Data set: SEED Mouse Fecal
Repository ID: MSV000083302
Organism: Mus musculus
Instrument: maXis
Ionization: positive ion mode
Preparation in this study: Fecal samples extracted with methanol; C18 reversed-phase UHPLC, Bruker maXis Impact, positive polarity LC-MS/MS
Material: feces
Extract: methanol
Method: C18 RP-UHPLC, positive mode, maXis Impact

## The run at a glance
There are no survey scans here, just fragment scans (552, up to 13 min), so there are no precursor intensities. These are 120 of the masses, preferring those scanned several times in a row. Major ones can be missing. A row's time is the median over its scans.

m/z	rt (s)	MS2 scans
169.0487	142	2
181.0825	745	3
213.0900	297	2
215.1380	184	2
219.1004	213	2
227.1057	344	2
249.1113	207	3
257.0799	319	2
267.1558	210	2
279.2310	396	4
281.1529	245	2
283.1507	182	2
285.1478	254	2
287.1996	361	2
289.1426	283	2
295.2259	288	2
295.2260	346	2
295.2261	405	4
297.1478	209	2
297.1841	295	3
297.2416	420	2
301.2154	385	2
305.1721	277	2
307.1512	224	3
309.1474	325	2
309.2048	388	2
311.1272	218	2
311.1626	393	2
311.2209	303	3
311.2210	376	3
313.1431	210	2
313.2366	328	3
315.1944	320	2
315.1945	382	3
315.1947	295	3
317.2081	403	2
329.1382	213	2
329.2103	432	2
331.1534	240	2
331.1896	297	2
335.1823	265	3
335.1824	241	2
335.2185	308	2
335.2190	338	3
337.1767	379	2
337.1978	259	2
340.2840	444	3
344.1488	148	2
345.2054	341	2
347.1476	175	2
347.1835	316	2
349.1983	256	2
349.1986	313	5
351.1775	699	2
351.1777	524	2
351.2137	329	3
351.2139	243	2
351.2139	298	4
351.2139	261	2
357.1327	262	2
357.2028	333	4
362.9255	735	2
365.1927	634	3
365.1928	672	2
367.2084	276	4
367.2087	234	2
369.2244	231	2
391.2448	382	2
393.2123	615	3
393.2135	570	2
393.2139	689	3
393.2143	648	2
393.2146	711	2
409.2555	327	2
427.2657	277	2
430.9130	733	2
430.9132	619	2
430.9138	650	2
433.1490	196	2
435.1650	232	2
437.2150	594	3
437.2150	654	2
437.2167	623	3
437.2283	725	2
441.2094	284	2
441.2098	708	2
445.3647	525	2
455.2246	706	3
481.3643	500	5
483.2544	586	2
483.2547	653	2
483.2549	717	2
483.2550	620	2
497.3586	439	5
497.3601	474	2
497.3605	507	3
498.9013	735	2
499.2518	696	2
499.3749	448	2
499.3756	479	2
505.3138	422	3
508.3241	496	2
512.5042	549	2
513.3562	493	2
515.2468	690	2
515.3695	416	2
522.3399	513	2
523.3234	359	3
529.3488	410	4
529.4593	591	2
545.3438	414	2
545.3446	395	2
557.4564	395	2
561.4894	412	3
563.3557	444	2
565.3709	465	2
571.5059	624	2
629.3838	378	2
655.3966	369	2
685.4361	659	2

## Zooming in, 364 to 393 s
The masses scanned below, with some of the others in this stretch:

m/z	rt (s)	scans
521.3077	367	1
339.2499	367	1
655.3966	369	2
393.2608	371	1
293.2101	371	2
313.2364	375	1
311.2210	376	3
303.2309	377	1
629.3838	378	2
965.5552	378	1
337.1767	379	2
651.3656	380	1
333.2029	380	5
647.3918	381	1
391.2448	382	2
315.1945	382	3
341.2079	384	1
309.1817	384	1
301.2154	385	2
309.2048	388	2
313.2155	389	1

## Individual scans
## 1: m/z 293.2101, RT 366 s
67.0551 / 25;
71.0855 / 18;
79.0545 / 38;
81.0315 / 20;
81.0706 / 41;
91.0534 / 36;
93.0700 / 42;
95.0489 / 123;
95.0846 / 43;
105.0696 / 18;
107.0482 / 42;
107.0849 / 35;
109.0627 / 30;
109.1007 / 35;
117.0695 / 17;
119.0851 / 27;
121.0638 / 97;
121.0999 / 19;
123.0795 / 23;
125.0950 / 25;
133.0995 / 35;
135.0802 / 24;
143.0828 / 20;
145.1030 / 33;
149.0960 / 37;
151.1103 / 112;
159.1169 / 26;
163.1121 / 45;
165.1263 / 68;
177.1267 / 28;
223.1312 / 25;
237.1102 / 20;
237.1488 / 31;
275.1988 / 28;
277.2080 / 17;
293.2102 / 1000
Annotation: The ion is C18H29O3+. (p = 1.00).
Assigned peaks: 71.0855 = C5H11+; 79.0545 = C6H7+; 91.0534 = C7H7+; 93.0700 = C7H9+; 95.0489 = C6H7O+; 95.0846 = C7H11+; 105.0696 = C8H9+; 107.0482 = C7H7O+; 107.0849 = C8H11+; 109.1007 = C8H13+; 117.0695 = C9H9+; 119.0851 = C9H11+; 121.0638 = C8H9O+; 123.0795 = C8H11O+; 125.0950 = C8H13O+; 135.0802 = C9H11O+; 149.0960 = C10H13O+; 151.1103 = C10H15O+; 159.1169 = C12H15+; 165.1263 = C11H17O+; 177.1267 = C12H17O+; 223.1312 = C13H19O3+; 275.1988 = C18H27O2+; 293.2102 = C18H29O3+ precursor

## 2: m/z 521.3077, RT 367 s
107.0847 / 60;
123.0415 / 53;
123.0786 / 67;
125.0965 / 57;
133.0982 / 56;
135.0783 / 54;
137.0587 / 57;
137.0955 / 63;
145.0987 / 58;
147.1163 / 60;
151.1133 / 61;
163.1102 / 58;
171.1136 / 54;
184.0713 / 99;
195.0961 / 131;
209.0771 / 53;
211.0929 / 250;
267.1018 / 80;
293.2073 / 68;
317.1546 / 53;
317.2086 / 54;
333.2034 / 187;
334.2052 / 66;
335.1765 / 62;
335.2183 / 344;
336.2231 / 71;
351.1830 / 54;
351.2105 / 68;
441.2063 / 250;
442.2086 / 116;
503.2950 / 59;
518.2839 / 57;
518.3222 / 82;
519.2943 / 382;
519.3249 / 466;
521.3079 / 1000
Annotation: Mass differences fit H2O to 503.2950. Small ions: 147.1163 C11H15+, 137.0955 C9H13O+, 107.0847 C8H11+.

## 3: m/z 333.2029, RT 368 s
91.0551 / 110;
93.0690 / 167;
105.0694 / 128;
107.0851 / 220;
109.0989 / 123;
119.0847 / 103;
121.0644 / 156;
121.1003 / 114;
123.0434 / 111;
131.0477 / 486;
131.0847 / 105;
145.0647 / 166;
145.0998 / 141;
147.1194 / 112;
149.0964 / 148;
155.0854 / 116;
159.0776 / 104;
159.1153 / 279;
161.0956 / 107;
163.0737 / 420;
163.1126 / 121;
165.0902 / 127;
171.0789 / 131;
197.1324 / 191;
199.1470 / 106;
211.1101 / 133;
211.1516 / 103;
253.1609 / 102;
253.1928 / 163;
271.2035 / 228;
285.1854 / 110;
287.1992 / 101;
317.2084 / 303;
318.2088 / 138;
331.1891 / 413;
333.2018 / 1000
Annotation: The ion is C18H30NaO4+. This ion alone may not settle the call. (p = 0.97).
Assigned peaks: 93.0690 = C7H9+; 105.0694 = C8H9+; 107.0851 = C8H11+; 119.0847 = C9H11+; 121.0644 = C8H9O+; 123.0434 = C7H7O2+; 131.0477 = C9H7O+; 131.0847 = C10H11+; 145.0647 = C10H9O+; 155.0854 = C12H11+; 159.0776 = C9H12NaO+; 159.1153 = C12H15+; 161.0956 = C11H13O+; 163.0737 = C10H11O2+; 165.0902 = C10H13O2+; 171.0789 = C12H11O+; 197.1324 = C15H17+; 199.1470 = C15H19+; 333.2018 = C18H30NaO4+ precursor

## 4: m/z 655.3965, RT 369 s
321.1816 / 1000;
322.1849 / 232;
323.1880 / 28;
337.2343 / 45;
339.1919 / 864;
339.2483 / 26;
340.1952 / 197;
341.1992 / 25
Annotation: Ion formula probably C40H56NaO6+. (p = 0.75).
Assigned peaks: 321.1816 = C20H26NaO2+; 339.1919 = C20H28NaO3+

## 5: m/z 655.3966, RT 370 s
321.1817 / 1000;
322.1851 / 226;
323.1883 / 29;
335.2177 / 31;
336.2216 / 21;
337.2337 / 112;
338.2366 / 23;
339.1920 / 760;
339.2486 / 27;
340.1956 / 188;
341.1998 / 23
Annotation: Ion formula probably C40H56NaO6+. (p = 0.75).
Assigned peaks: 321.1817 = C20H26NaO2+; 337.2337 = C18H34NaO4+; 339.1920 = C20H28NaO3+

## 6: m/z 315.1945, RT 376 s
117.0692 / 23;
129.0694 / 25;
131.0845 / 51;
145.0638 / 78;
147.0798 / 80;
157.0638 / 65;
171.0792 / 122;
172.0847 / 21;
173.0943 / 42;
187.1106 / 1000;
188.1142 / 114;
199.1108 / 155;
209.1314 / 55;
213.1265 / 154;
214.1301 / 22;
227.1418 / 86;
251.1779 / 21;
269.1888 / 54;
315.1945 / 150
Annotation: Neutral formula C20H26O3 ([M+H]+); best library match 1,4a-dimethyl-9-oxo-7-propan-2-yl-3,4,10,10a-tetrahydro-2H-phenanthrene-1-carboxylic acid, SMILES CC(C)c1ccc2c(c1)C(=O)CC1C(C)(C(=O)O)CCCC21C.
Assigned peaks: 117.0692 = C9H9+; 129.0694 = C10H9+; 131.0845 = C10H11+; 145.0638 = C10H9O+; 147.0798 = C10H11O+; 157.0638 = C11H9O+; 171.0792 = C12H11O+; 173.0943 = C12H13O+; 187.1106 = C13H15O+; 199.1108 = C14H15O+; 209.1314 = C16H17+; 213.1265 = C15H17O+; 227.1418 = C16H19O+; 251.1779 = C19H23+; 269.1888 = C19H25O+; 315.1945 = C20H27O3+ precursor

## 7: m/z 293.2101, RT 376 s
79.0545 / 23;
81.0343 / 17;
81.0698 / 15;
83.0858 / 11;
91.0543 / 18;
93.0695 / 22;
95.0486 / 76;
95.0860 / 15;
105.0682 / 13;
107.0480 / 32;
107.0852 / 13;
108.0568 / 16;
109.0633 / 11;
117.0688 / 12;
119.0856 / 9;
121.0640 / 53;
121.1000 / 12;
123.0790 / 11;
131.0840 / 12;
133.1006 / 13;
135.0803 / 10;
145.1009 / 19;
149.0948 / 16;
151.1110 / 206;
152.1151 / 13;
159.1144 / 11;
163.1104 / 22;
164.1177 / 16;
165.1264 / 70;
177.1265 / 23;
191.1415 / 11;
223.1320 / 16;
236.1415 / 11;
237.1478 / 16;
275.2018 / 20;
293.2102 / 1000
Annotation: The ion is C18H29O3+. (p = 1.00).
Assigned peaks: 79.0545 = C6H7+; 81.0698 = C6H9+; 83.0858 = C6H11+; 91.0543 = C7H7+; 93.0695 = C7H9+; 95.0486 = C6H7O+; 107.0480 = C7H7O+; 107.0852 = C8H11+; 109.0633 = C7H9O+; 117.0688 = C9H9+; 119.0856 = C9H11+; 121.0640 = C8H9O+; 123.0790 = C8H11O+; 131.0840 = C10H11+; 135.0803 = C9H11O+; 149.0948 = C10H13O+; 151.1110 = C10H15O+; 163.1104 = C11H15O+; 165.1264 = C11H17O+; 177.1265 = C12H17O+; 191.1415 = C13H19O+; 223.1320 = C13H19O3+; 237.1478 = C14H21O3+; 293.2102 = C18H29O3+ precursor

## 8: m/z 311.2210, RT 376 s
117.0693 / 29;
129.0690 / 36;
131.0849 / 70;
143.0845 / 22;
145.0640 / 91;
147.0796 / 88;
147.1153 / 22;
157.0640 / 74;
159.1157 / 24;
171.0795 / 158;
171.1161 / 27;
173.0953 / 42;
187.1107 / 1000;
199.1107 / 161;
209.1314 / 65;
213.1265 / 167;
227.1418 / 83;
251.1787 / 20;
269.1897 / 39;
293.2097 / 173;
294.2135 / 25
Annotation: The ion is C18H31O4+. A better scan would help confirm this. Some main peaks are unassigned, so the spectrum may be mixed.

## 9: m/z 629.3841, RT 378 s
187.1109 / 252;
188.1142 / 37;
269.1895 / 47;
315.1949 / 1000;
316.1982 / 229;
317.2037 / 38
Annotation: Comes out with scan 6, and the two masses fit one molecule, C20H26O3, as [M+H]+ there and [2M+H]+ here. So this ion is probably C40H53O6+.

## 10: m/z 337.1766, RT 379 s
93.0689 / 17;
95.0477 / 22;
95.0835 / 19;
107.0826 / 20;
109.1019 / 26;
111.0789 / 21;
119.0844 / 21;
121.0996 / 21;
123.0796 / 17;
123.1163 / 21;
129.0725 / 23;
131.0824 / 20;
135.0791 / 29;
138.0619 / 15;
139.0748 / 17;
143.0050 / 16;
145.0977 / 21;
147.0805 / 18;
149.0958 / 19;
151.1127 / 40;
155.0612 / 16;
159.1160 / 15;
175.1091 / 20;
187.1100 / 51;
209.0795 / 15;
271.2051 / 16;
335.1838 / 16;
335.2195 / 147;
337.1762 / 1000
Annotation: Comes out with scan 6, and the two masses fit one molecule, C20H26O3, as [M+H]+ there and [M+Na]+ here. So this ion is probably C20H26NaO3+.
Assigned peaks: 93.0689 = C7H9+; 95.0477 = C6H7O+; 111.0789 = C7H11O+; 119.0844 = C9H11+; 123.0796 = C8H11O+; 123.1163 = C9H15+; 135.0791 = C9H11O+; 139.0748 = C8H11O2+; 147.0805 = C10H11O+; 149.0958 = C10H13O+; 159.1160 = C12H15+; 175.1091 = C10H16NaO+; 187.1100 = C13H15O+; 337.1762 = C20H26NaO3+ precursor

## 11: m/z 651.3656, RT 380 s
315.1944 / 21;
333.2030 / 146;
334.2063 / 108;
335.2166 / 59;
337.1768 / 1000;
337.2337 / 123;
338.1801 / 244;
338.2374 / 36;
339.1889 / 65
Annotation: Appears at about the same time as scan 6, and together they fit one molecule, C20H26O3, as [M+H]+ there and [2M+Na]+ here. So this ion is probably C40H52NaO6+.

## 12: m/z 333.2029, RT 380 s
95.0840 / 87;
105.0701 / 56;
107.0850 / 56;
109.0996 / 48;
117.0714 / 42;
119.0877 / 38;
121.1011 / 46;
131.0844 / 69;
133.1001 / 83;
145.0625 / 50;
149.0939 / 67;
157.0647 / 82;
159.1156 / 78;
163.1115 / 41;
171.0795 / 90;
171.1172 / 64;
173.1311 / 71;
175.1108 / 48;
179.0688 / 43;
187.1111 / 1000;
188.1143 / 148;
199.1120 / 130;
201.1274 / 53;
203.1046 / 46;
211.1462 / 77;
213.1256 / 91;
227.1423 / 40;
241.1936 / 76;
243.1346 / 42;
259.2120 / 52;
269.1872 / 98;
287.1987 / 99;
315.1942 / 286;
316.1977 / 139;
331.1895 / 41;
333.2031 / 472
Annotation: Ion formula probably C20H29O4+. (p = 0.78).
Assigned peaks: 105.0701 = C8H9+; 107.0850 = C8H11+; 109.0996 = C8H13+; 131.0844 = C10H11+; 157.0647 = C11H9O+; 159.1156 = C12H15+; 163.1115 = C11H15O+; 171.0795 = C12H11O+; 173.1311 = C13H17+; 175.1108 = C12H15O+; 179.0688 = C10H11O3+; 187.1111 = C13H15O+; 203.1046 = C13H15O2+; 211.1462 = C16H19+; 213.1256 = C15H17O+; 227.1423 = C16H19O+; 241.1936 = C18H25+; 287.1987 = C19H27O2+; 315.1942 = C20H27O3+; 333.2031 = C20H29O4+ precursor

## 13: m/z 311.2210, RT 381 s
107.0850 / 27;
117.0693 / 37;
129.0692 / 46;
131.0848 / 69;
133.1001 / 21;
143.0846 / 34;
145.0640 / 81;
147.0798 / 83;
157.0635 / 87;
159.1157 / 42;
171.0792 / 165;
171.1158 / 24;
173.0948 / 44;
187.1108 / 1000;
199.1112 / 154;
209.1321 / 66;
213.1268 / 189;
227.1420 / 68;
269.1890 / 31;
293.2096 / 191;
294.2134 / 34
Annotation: The ion is C18H31O4+. A better scan would help confirm this. Some main peaks are unassigned, so the spectrum may be mixed.

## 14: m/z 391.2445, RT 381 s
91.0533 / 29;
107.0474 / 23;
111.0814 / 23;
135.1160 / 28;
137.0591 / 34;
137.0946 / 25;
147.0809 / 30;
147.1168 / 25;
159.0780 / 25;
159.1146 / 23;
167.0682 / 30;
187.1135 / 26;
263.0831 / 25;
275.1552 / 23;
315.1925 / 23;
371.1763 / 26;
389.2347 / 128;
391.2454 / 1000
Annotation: Ion formula probably C21H36NaO5+. A better scan would help confirm this.

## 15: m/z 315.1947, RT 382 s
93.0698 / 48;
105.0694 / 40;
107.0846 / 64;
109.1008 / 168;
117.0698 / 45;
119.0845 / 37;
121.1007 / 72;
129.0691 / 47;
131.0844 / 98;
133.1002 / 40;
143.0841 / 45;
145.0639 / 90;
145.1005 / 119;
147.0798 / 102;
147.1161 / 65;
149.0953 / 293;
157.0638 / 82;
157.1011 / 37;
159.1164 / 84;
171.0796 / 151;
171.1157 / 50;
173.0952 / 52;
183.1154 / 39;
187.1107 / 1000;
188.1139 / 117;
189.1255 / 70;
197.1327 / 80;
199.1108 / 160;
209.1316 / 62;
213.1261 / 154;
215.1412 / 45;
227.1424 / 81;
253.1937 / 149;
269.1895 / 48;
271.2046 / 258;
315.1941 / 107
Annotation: [M+H]+ of C20H26O3. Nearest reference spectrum 1,4a-dimethyl-9-oxo-7-propan-2-yl-3,4,10,10a-tetrahydro-2H-phenanthrene-1-carboxylic acid, C1CCC(C)(C(=O)O)C2CC(=O)c3cc(C(C)C)ccc3C12C; the fit is partial, so an isomer is as likely.
Assigned peaks: 107.0846 = C8H11+; 109.1008 = C8H13+; 117.0698 = C9H9+; 129.0691 = C10H9+; 131.0844 = C10H11+; 143.0841 = C11H11+; 145.0639 = C10H9O+; 147.0798 = C10H11O+; 147.1161 = C11H15+; 149.0953 = C10H13O+; 157.0638 = C11H9O+; 159.1164 = C12H15+; 171.0796 = C12H11O+; 171.1157 = C13H15+; 173.0952 = C12H13O+; 187.1107 = C13H15O+; 199.1108 = C14H15O+; 209.1316 = C16H17+; 213.1261 = C15H17O+; 227.1424 = C16H19O+; 269.1895 = C19H25O+; 271.2046 = C19H27O+; 315.1941 = C20H27O3+ precursor

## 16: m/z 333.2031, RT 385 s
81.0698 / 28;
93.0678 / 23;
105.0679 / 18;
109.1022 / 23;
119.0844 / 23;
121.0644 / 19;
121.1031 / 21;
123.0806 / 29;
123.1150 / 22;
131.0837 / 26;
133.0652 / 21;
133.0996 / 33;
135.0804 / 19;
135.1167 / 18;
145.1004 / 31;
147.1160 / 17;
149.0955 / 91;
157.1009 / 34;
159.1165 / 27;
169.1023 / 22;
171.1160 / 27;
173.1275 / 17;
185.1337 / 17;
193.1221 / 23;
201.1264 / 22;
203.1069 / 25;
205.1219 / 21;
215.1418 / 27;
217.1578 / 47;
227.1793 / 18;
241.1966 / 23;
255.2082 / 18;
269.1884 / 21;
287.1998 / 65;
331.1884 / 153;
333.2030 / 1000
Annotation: Ion formula probably C18H30NaO4+. This ion alone may not settle the call. (p = 0.90).
Assigned peaks: 81.0698 = C6H9+; 119.0844 = C9H11+; 121.0644 = C8H9O+; 123.0806 = C8H11O+; 135.0804 = C9H11O+; 135.1167 = C10H15+; 147.1160 = C11H15+; 149.0955 = C10H13O+; 157.1009 = C12H13+; 159.1165 = C12H15+; 171.1160 = C13H15+; 193.1221 = C12H17O2+; 205.1219 = C13H17O2+; 215.1418 = C15H19O+; 217.1578 = C15H21O+; 333.2030 = C18H30NaO4+ precursor

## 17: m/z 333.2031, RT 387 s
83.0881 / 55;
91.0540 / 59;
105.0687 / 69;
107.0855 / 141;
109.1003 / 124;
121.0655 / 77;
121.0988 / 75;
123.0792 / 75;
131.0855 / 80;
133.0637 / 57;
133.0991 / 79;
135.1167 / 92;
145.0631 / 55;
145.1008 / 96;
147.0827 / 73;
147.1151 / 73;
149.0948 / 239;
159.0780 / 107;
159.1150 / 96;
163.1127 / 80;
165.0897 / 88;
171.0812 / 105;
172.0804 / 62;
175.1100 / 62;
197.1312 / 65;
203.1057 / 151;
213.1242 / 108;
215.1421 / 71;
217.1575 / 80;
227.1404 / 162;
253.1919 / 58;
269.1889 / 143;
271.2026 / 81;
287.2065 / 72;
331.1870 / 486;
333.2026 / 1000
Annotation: Ion formula probably C18H30NaO4+. This ion alone may not settle the call. (p = 0.68).
Assigned peaks: 91.0540 = C7H7+; 105.0687 = C8H9+; 107.0855 = C8H11+; 109.1003 = C8H13+; 123.0792 = C8H11O+; 131.0855 = C10H11+; 133.0637 = C9H9O+; 135.1167 = C10H15+; 145.0631 = C10H9O+; 147.1151 = C11H15+; 149.0948 = C10H13O+; 159.0780 = C9H12NaO+; 159.1150 = C12H15+; 165.0897 = C10H13O2+; 175.1100 = C12H15O+; 197.1312 = C15H17+; 213.1242 = C13H18NaO+; 215.1421 = C15H19O+; 217.1575 = C15H21O+; 227.1404 = C14H20NaO+; 271.2026 = C17H28NaO+; 333.2026 = C18H30NaO4+ precursor

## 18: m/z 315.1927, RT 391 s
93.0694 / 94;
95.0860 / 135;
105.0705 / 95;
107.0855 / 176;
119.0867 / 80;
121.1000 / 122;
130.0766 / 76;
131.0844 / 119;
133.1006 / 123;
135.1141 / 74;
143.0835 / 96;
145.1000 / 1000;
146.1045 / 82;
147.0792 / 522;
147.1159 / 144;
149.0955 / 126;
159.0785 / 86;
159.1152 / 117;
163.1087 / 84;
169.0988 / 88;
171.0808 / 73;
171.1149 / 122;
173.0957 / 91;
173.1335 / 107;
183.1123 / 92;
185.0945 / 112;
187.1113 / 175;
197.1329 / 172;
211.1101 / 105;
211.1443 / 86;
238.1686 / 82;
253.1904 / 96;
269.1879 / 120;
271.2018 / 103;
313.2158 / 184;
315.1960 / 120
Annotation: Mass differences fit CO2 to 271.2018, CH2O2 to 269.1879. Small ions: 149.0955 C10H13O+, 147.1159 C11H15+, 147.0792 C10H11O+, 131.0844 C10H11+, 93.0694 C7H9+.

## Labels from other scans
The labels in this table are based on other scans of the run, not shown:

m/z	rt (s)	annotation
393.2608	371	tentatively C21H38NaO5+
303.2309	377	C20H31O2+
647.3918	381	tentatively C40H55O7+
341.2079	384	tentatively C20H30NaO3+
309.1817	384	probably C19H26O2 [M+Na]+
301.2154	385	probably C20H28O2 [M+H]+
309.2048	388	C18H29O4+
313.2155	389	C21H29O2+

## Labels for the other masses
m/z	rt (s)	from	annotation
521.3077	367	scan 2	unassigned
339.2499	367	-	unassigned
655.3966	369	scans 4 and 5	tentatively C40H56NaO6+
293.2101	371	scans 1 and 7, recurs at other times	C18H29O3+ (perhaps background, or a peak's tail)
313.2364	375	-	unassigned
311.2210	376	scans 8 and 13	probably C18H31O4+ (the spectrum may be mixed)
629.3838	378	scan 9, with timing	probably [2M+H]+ of the molecule that gives 315.1945 (C20H26O3)
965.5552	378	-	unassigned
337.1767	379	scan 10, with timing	probably [M+Na]+ of the molecule that gives 315.1945 (C20H26O3)
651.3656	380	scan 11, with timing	probably [2M+Na]+ of the molecule that gives 315.1945 (C20H26O3)
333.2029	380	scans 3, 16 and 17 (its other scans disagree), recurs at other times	probably C18H30NaO4+ (perhaps background, or a peak's tail)
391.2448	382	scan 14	tentatively C21H36NaO5+
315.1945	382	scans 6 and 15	putatively 1,4a-dimethyl-9-oxo-7-propan-2-yl-3,4,10,10a-tetrahydro-2H-phenanthrene-1-carboxylic acid, C20H26O3 [M+H]+

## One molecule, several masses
- At 382 s, 4 masses probably come from one molecule, putatively 1,4a-dimethyl-9-oxo-7-propan-2-yl-3,4,10,10a-tetrahydro-2H-phenanthrene-1-carboxylic acid (C20H26O3): 315.1945 [M+H]+, 337.1767 [M+Na]+, 629.3838 [2M+H]+ and 651.3656 [2M+Na]+.